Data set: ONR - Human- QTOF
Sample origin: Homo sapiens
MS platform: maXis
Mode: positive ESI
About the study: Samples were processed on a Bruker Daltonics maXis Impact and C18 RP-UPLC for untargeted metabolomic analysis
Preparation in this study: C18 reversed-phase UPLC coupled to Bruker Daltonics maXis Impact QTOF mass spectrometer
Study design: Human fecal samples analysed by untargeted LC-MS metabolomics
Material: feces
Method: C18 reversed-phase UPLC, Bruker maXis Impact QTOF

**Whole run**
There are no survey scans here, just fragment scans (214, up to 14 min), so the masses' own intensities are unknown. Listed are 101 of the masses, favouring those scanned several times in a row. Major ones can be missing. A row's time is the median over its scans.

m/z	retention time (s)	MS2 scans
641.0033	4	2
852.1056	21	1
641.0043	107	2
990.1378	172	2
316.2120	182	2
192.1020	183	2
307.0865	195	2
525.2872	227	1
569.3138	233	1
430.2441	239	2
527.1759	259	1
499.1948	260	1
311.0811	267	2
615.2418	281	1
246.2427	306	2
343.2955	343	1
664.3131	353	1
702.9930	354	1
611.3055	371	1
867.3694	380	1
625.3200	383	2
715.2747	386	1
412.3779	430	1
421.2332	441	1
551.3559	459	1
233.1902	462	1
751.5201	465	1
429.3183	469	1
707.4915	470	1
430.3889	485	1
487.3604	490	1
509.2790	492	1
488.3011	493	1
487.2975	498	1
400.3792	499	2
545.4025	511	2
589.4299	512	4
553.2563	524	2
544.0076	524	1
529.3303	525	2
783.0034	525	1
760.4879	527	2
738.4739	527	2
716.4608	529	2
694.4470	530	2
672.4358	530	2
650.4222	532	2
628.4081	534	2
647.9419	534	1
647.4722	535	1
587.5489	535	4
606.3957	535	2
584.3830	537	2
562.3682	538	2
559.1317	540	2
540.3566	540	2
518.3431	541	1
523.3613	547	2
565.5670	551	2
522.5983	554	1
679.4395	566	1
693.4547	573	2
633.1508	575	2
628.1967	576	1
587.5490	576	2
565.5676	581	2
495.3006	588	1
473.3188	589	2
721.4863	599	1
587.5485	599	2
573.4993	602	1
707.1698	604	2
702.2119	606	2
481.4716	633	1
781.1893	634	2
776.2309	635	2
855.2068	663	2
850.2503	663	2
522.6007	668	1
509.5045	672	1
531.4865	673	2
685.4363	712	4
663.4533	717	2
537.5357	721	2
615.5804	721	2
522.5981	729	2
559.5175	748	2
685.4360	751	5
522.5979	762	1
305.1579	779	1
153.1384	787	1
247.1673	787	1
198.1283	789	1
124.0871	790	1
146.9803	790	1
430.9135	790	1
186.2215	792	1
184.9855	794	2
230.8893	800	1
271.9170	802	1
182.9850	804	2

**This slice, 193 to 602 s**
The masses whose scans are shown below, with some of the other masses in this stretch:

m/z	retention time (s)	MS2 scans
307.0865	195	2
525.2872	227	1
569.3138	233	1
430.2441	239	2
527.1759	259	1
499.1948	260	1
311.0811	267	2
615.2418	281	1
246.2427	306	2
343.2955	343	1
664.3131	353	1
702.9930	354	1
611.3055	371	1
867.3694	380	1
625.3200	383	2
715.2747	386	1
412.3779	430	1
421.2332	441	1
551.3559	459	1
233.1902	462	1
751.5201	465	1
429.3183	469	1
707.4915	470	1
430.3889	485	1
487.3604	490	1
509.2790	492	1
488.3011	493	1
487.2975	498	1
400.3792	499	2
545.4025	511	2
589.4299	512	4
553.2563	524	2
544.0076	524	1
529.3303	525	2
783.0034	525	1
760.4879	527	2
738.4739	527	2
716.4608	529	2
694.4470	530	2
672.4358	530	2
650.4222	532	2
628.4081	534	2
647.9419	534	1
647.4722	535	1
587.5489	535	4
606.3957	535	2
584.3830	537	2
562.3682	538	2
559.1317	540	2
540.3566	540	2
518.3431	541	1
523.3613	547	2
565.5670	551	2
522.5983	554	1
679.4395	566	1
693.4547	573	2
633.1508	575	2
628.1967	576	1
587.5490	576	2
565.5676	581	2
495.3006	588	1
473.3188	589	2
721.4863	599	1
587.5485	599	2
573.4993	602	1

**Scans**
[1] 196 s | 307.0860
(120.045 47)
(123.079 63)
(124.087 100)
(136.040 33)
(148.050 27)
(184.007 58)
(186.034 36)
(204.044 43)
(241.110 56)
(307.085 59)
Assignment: Likely Cc1cc(C)nc(NS(=O)(=O)c2ccc(NC=O)cc2)n1 (C13H14N4O3S, [M+H]+).
Fragment ions:
- m/z 120.045 C7H6NO+ from *c1ccc(NC=O)cc1
- m/z 123.079 C6H9N3+•
- m/z 124.087 C6H10N3+ from *Nc1nc(C)cc(C)n1
- m/z 136.040 C7H6NO2+ (loss of C6H9N3OS)
- m/z 148.050 C7H6N3O+ (loss of C6H9NO2S)
- m/z 184.007 C7H6NO3S+ from *S(=O)(=O)c1ccc(NC=O)cc1
- m/z 186.034 C6H8N3O2S+ from *S(=O)(=O)Nc1nc(C)cc(C)n1
- m/z 204.044 C6H10N3O3S+ (loss of C7H5N)
- m/z 241.110 C13H13N4O+ (loss of H2O2S)
- m/z 307.085 precursor
Possible structures for C13H14N4O3S [M+H]+ (probability):
- Cc1cc(C)nc(NS(=O)(=O)c2ccc(NC=O)cc2)n1, p=73%
- something else, p=27%

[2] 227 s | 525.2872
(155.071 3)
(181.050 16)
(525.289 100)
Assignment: Likely undecaethylene glycol, OCCOCCOCCOCCOCCOCCOCCOCCOCCOCCOCCO (C22H46O12, [M+Na]+). This ion alone may not settle the call.
Fragment ions:
- m/z 155.071 C8H11O3+
- m/z 181.050 C9H9O4+
- m/z 525.289 precursor

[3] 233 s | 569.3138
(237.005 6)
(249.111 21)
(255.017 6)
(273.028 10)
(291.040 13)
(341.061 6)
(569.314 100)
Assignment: The ion is C24H50NaO13+. This ion alone may not settle the call.

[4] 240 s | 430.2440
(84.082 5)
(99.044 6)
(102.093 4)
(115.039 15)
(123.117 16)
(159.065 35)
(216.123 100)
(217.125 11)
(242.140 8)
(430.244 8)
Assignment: Likely COC(=O)CCC(=O)OCCN1C(C)(C)CC(OC(=O)CCC(=O)OC)CC1(C)C (C21H35NO8, [M+H]+).
Fragment ions:
- m/z 84.082 C5H10N+ tetrahydropyridinium (piperidine type)
- m/z 99.044 C5H7O2+
- m/z 102.093 C5H12NO+
- m/z 115.039 C5H7O3+ from *C(=O)CCC(=O)OC
- m/z 123.117 C9H15+
- m/z 159.065 C7H11O4+ from *CCOC(=O)CCC(=O)OC
- m/z 216.123 C10H18NO4+
- m/z 242.140 C12H20NO4+ (loss of C9H16O4)
- m/z 430.244 precursor
Possible structures for C21H35NO8 [M+H]+ (probability):
- COC(=O)CCC(=O)OCCN1C(C)(C)CC(OC(=O)CCC(=O)OC)CC1(C)C, p=78%
- something else, p=22%

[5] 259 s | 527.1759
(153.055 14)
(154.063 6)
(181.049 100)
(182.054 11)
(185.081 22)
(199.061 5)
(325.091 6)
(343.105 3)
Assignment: Tentatively COc1cc(C(=O)OCC2OC(Oc3cc(OC)c(OC)c(OC)c3)C(O)C(O)C2O)cc(OC)c1O or a related isomer (C24H30O13, [M+H]+). Class: Tannins.
Fragment ions:
- m/z 153.055 C8H9O3+
- m/z 181.049 C9H9O4+
- m/z 185.081 C9H13O4+
- m/z 199.061 C9H11O5+
- m/z 325.091 C15H17O8+
Possible structures for C24H30O13 [M+H]+ (probability):
- COc1cc(C(=O)OCC2OC(Oc3cc(OC)c(OC)c(OC)c3)C(O)C(O)C2O)cc(OC)c1O, p=12%
- COc1cc(OC)c(OC2OC(COC(=O)c3cc(OC)c(O)c(OC)c3)C(O)C(O)C2O)c(OC)c1 (in silico), p=4%
- something else, p=84%

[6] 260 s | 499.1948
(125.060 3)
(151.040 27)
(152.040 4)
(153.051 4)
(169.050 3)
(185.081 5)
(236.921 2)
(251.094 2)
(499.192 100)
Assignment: Likely formula C25H32O9 ([M+Na]+, ion C25H32NaO9+). This ion alone may not settle the call.
Fragment ions:
- m/z 125.060 C7H9O2+
- m/z 151.040 C8H7O3+
- m/z 153.051 C6H10NaO3+
- m/z 169.050 C8H9O4+
- m/z 185.081 C9H13O4+
- m/z 499.192 precursor

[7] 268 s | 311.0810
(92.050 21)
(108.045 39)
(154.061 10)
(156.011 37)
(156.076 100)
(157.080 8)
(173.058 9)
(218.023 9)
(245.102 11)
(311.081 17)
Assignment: Likely Sulfadimethoxine, COc1cc(NS(=O)(=O)c2ccc(N)cc2)nc(OC)n1 (C12H14N4O4S, [M+H]+).
Fragment ions:
- m/z 92.050 C6H6N+ from *c1ccc(N)cc1
- m/z 108.045 C6H6NO+
- m/z 154.061 C6H8N3O2+ from *Nc1cc(OC)nc(OC)n1
- m/z 156.011 C6H6NO2S+ from *S(=O)(=O)c1ccc(N)cc1
- m/z 156.076 C6H10N3O2+ from *Nc1cc(OC)nc(OC)n1
- m/z 218.023 C6H8N3O4S+ from *S(=O)(=O)Nc1cc(OC)nc(OC)n1
- m/z 245.102 C12H13N4O2+ (loss of H2O2S)
- m/z 311.081 precursor
Possible structures for C12H14N4O4S [M+H]+ (probability):
- Sulfadimethoxine, COc1cc(NS(=O)(=O)c2ccc(N)cc2)nc(OC)n1, p=79%
- sulphamoprine, COc1cc(OC)nc(NS(=O)(=O)c2ccc(N)cc2)n1, p=9%
- Sulfadoxine, COc1ncnc(NS(=O)(=O)c2ccc(N)cc2)c1OC, p=5%
- something else, p=7%

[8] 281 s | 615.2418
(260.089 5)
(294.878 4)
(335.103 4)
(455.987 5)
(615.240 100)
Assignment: Tentative composition C30H40NaO12+.

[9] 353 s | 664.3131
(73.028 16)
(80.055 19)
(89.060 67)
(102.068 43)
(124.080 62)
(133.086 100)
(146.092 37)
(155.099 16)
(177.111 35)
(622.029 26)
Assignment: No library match. Formula: undetermined. Low-mass fragments fit 89.060 C4H9O2+, 73.028 C3H5O2+.

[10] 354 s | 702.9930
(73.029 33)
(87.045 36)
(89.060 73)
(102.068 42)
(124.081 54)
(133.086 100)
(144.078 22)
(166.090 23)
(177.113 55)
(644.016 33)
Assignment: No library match. Formula: undetermined. Low-mass fragments fit 89.060 C4H9O2+, 87.045 C4H7O2+, 73.029 C3H5O2+.

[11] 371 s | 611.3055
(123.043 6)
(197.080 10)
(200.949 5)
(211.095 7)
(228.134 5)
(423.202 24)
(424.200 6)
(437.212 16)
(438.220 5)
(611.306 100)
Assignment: Tentative composition C29H48NaO12+.
Fragment ions:
- m/z 197.080 C10H13O4+
- m/z 437.212 C21H34NaO8+ (loss of C8H14O4)
- m/z 438.220 C21H35NaO8+•
- m/z 611.306 precursor

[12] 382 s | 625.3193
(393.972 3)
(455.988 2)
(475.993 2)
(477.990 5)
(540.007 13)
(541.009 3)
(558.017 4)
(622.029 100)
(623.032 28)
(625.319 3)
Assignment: Tentative composition C30H50NaO12+. This scan alone may not settle the call. Some main peaks are unassigned, so the spectrum may be mixed.

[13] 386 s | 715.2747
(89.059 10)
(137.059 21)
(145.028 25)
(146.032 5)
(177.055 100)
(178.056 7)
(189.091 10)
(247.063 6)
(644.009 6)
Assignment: Likely formula C40H42O12 ([M+H]+, ion C40H43O12+). Class: Dibenzylbutane lignans.
Fragment ions:
- m/z 89.059 C4H9O2+
- m/z 137.059 C8H9O2+
- m/z 145.028 C9H5O2+
- m/z 177.055 C10H9O3+
- m/z 189.091 C12H13O2+

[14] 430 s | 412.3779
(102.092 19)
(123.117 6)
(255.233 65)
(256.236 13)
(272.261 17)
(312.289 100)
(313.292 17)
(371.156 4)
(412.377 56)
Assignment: Likely formula C25H49NO3 ([M+H]+, ion C25H50NO3+). Class: Fatty Acyls.
Fragment ions:
- m/z 102.092 C5H12NO+
- m/z 123.117 C9H15+
- m/z 255.233 C16H31O2+ (loss of C9H19NO)
- m/z 312.289 C19H38NO2+ (loss of C6H12O)
- m/z 412.377 precursor
Possible structures for C25H49NO3 [M+H]+ (probability):
- CCCCCCCCCCCCCC(=O)OCCN1C(C)(C)CC(O)CC1(C)C (in silico), p=18%
- something else, p=82%

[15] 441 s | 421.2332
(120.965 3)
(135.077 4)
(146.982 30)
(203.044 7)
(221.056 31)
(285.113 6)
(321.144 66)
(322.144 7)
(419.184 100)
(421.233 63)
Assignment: Likely formula C18H39O7P ([M+Na]+, ion C18H39NaO7P+).
Fragment ions:
- m/z 146.982 C2H5NaO4P+
- m/z 203.044 C6H13NaO4P+
- m/z 321.144 C12H27NaO6P+ (loss of C6H12O)
- m/z 421.233 precursor
Possible structures for C18H39O7P [M+Na]+ (probability):
- Tri(butoxyethyl)phosphate, CCCCOCCOP(=O)(OCCOCCCC)OCCOCCCC, p=16%
- something else, p=84%

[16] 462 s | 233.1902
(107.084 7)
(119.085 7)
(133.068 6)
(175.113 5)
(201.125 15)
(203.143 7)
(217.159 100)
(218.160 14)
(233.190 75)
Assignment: Likely formula C16H24O ([M+H]+, ion C16H25O+).
Fragment ions:
- m/z 119.085 C9H11+ (loss of C7H14O)
- m/z 175.113 C12H15O+ (loss of C4H10)
- m/z 203.143 C14H19O+ (loss of C2H6)
- m/z 217.159 C15H21O+ (loss of CH4)
- m/z 233.190 precursor
Possible structures for C16H24O [M+H]+ (probability):
- 1-(3,5-ditert-butylphenyl)ethanone, CC(=O)c1cc(C(C)(C)C)cc(C(C)(C)C)c1, p=10%
- something else, p=90%

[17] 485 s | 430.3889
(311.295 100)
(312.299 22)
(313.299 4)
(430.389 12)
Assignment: Tentatively bis(2-hydroxyethyl)-methyl-(2-octadecanoyloxyethyl)azanium, CCCCCCCCCCCCCCCCCC(=O)OCC[N+](C)(CCO)CCO or a related isomer (C25H52NO4, [M]+).
Fragment ions:
- m/z 311.295 C20H39O2+ (loss of C5H13NO2)
- m/z 430.389 precursor

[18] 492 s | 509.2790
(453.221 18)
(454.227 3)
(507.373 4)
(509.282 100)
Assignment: The ion is C29H43NaO4P+. This ion alone may not settle the call.

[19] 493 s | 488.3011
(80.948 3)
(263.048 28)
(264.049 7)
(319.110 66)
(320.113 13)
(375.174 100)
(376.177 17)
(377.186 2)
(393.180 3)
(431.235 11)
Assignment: Tentative composition C29H44O4P+. The selected precursor is its M+1 isotope peak.

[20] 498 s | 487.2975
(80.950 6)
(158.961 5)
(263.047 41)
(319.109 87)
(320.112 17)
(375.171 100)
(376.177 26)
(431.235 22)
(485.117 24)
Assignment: [M+H]+ of C29H43O4P; best candidate, uncertain: CC(C)(C)c1cc2c(c(C(C)(C)C)c1)OP(=O)(O)Oc1c(cc(C(C)(C)C)cc1C(C)(C)C)C2.
Fragment ions:
- m/z 263.047 C13H12O4P+
- m/z 319.109 C17H20O4P+ (loss of C12H24)
- m/z 375.171 C21H28O4P+ (loss of C8H16)
- m/z 431.235 C25H36O4P+ (loss of C4H8)
Possible structures for C29H43O4P [M+H]+ (probability):
- CC(C)(C)c1cc2c(c(C(C)(C)C)c1)OP(=O)(O)Oc1c(cc(C(C)(C)C)cc1C(C)(C)C)C2, p=58%
- something else, p=42%

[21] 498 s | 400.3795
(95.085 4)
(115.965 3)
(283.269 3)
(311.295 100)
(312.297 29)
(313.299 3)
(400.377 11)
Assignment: Tentative composition C24H50NO3+.
Fragment ions:
- m/z 95.085 C7H11+
- m/z 311.295 C20H39O2+ (loss of C4H11NO)
- m/z 400.377 precursor
Possible structures for C24H50NO3 [M]+ (probability):
- 2-hydroxyethyl-dimethyl-(2-octadecanoyloxyethyl)azanium, CCCCCCCCCCCCCCCCCC(=O)OCC[N+](C)(C)CCO, p=42%
- something else, p=58%

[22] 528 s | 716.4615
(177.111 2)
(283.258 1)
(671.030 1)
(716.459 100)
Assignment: Tentative composition C34H70NO12S+. This scan alone may not settle the call.

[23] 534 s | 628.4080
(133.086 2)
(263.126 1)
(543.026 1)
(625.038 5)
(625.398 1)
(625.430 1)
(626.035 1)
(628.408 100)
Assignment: Tentative composition C30H62NO10S+. This scan alone may not settle the call.

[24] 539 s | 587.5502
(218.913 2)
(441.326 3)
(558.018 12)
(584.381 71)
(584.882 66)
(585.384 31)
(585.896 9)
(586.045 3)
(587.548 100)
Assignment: Tentative composition C36H72N2NaO2+. This ion alone may not settle the call. Some main peaks are unassigned, so the spectrum may be mixed.

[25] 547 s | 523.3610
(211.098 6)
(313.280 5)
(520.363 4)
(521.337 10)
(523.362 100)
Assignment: Tentative composition C28H52NaO7+. This scan alone may not settle the call.

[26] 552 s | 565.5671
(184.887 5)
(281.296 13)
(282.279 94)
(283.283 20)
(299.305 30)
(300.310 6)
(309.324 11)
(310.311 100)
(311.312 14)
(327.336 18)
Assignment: Likely N-[2-(hexadecanoylamino)ethyl]octadecanamide, CCCCCCCCCCCCCCCCCC(=O)NCCNC(=O)CCCCCCCCCCCCCCC or a close isomer (C36H72N2O2, [M+H]+).
Fragment ions:
- m/z 281.296 C18H37N2+
- m/z 282.279 C18H36NO+
- m/z 299.305 C18H39N2O+
- m/z 310.311 C20H40NO+
- m/z 327.336 C20H43N2O+

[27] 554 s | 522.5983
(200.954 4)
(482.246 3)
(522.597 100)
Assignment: Tentative composition C36H76N+. This scan alone may not settle the call.

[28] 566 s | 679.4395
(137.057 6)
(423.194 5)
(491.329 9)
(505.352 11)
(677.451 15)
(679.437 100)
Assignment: The ion is C36H64NaO10+. This scan alone may not settle the call.

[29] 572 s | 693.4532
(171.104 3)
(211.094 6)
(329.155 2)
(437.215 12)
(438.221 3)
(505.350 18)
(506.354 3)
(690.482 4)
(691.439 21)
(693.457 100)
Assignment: The ion is C37H66NaO10+.
Fragment ions:
- m/z 211.094 C9H16NaO4+
- m/z 437.215 C21H34NaO8+
- m/z 693.457 precursor

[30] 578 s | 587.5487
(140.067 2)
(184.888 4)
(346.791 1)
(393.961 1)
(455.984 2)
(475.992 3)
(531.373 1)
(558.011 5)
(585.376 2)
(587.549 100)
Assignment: The ion is C36H72N2NaO2+. This ion alone may not settle the call.

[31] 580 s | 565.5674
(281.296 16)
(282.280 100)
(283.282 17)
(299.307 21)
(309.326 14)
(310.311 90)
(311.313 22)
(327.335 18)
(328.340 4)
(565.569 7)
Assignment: Likely N-[2-(hexadecanoylamino)ethyl]octadecanamide, CCCCCCCCCCCCCCCCCC(=O)NCCNC(=O)CCCCCCCCCCCCCCC or a close isomer (C36H72N2O2, [M+H]+). Class: Fatty Acyls.
Fragment ions:
- m/z 281.296 C18H37N2+
- m/z 282.280 C18H36NO+
- m/z 299.307 C18H39N2O+
- m/z 309.326 C20H41N2+
- m/z 310.311 C20H40NO+
- m/z 327.335 C20H43N2O+
- m/z 565.569 precursor

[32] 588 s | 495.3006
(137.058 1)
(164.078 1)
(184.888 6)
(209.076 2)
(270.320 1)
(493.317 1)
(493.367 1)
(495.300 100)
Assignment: The ion is C29H45NaO3P+. This ion alone may not settle the call.

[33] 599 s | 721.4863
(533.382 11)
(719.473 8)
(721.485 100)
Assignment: Tentative composition C39H70NaO10+.

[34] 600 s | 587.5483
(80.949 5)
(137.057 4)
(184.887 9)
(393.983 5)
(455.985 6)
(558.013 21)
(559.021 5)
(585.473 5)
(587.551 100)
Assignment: The ion is C36H72N2NaO2+. This ion alone may not settle the call.

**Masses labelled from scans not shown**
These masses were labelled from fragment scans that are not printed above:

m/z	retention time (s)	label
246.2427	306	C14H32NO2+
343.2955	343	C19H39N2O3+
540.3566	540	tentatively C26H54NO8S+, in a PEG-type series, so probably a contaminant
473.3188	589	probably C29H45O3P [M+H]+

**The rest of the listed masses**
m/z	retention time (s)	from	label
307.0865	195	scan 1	likely Cc1cc(C)nc(NS(=O)(=O)c2ccc(NC=O)cc2)n1, C13H14N4O3S [M+H]+
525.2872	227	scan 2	likely undecaethylene glycol, C22H46O12 [M+Na]+, usually a lab contaminant
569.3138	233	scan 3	probably C24H50NaO13+
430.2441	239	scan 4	likely COC(=O)CCC(=O)OCCN1C(C)(C)CC(OC(=O)CCC(=O)OC)CC1(C)C, C21H35NO8 [M+H]+, usually a lab contaminant
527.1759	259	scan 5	tentatively COc1cc(C(=O)OCC2OC(Oc3cc(OC)c(OC)c(OC)c3)C(O)C(O)C2O)cc(OC)c1O or an isomer, C24H30O13 [M+H]+
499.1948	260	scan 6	probably C25H32O9 [M+Na]+
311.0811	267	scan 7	likely Sulfadimethoxine, C12H14N4O4S [M+H]+, often an added standard
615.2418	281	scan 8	tentatively C30H40NaO12+
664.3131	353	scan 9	unknown
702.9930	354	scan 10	unknown
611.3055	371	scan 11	tentatively C29H48NaO12+
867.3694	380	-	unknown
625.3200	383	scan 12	tentatively C30H50NaO12+ (the spectrum may be mixed)
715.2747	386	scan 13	probably C40H42O12 [M+H]+
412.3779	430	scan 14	probably C25H49NO3 [M+H]+
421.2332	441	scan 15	probably C18H39O7P [M+Na]+
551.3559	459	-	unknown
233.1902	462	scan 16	probably C16H24O [M+H]+
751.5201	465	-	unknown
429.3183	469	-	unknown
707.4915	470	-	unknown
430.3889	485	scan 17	tentatively bis(2-hydroxyethyl)-methyl-(2-octadecanoyloxyethyl)azanium or an isomer, C25H52NO4 [M]+, usually a lab contaminant
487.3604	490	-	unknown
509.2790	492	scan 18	probably C29H43NaO4P+
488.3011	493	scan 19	perhaps an isotope peak of C29H44O4P+
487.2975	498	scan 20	tentatively CC(C)(C)c1cc2c(c(C(C)(C)C)c1)OP(=O)(O)Oc1c(cc(C(C)(C)C)cc1C(C)(C)C)C2, C29H43O4P [M+H]+, usually a lab contaminant
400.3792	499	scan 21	tentatively C24H50NO3+
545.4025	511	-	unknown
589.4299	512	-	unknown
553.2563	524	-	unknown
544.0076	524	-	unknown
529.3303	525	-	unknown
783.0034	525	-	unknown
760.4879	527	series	likely an ethoxylated polymer, in a series with steps of C2H4O
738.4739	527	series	likely an ethoxylated polymer, in a series with steps of C2H4O
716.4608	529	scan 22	tentatively C34H70NO12S+, in a PEG-type series, so probably a contaminant
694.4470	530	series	likely an ethoxylated polymer, in a series with steps of C2H4O
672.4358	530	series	likely an ethoxylated polymer, in a series with steps of C2H4O
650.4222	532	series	likely an ethoxylated polymer, in a series with steps of C2H4O
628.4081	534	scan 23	tentatively C30H62NO10S+, in a PEG-type series, so probably a contaminant
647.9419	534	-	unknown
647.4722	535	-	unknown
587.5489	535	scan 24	tentatively C36H72N2NaO2+ (the spectrum may be mixed)
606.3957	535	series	likely an ethoxylated polymer, in a series with steps of C2H4O
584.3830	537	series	likely an ethoxylated polymer, in a series with steps of C2H4O
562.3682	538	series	likely an ethoxylated polymer, in a series with steps of C2H4O
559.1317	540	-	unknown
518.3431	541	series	likely an ethoxylated polymer, in a series with steps of C2H4O
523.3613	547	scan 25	tentatively C28H52NaO7+
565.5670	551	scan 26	likely N-[2-(hexadecanoylamino)ethyl]octadecanamide or an isomer, C36H72N2O2 [M+H]+, usually a lab contaminant
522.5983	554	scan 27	tentatively C36H76N+
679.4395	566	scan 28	probably C36H64NaO10+
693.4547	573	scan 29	C37H66NaO10+
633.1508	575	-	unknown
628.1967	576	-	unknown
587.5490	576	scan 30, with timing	probably [M+Na]+ of the molecule that gives 565.5676 (likely N-[2-(hexadecanoylamino)ethyl]octadecanamide or an isomer), usually a lab contaminant
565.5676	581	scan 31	likely N-[2-(hexadecanoylamino)ethyl]octadecanamide or an isomer, C36H72N2O2 [M+H]+, usually a lab contaminant
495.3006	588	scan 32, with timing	probably [M+Na]+ of the molecule that gives 473.3188 (C29H45O3P)
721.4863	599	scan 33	tentatively C39H70NaO10+
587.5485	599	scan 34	probably C36H72N2NaO2+
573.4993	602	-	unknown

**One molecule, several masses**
- At 581 s, 2 masses probably come from one molecule, likely N-[2-(hexadecanoylamino)ethyl]octadecanamide or an isomer (C36H72N2O2), usually a lab contaminant: 565.5676 [M+H]+ and 587.5490 [M+Na]+.
- At 589 s, 2 masses probably come from one molecule, C29H45O3P: 473.3188 [M+H]+ and 495.3006 [M+Na]+.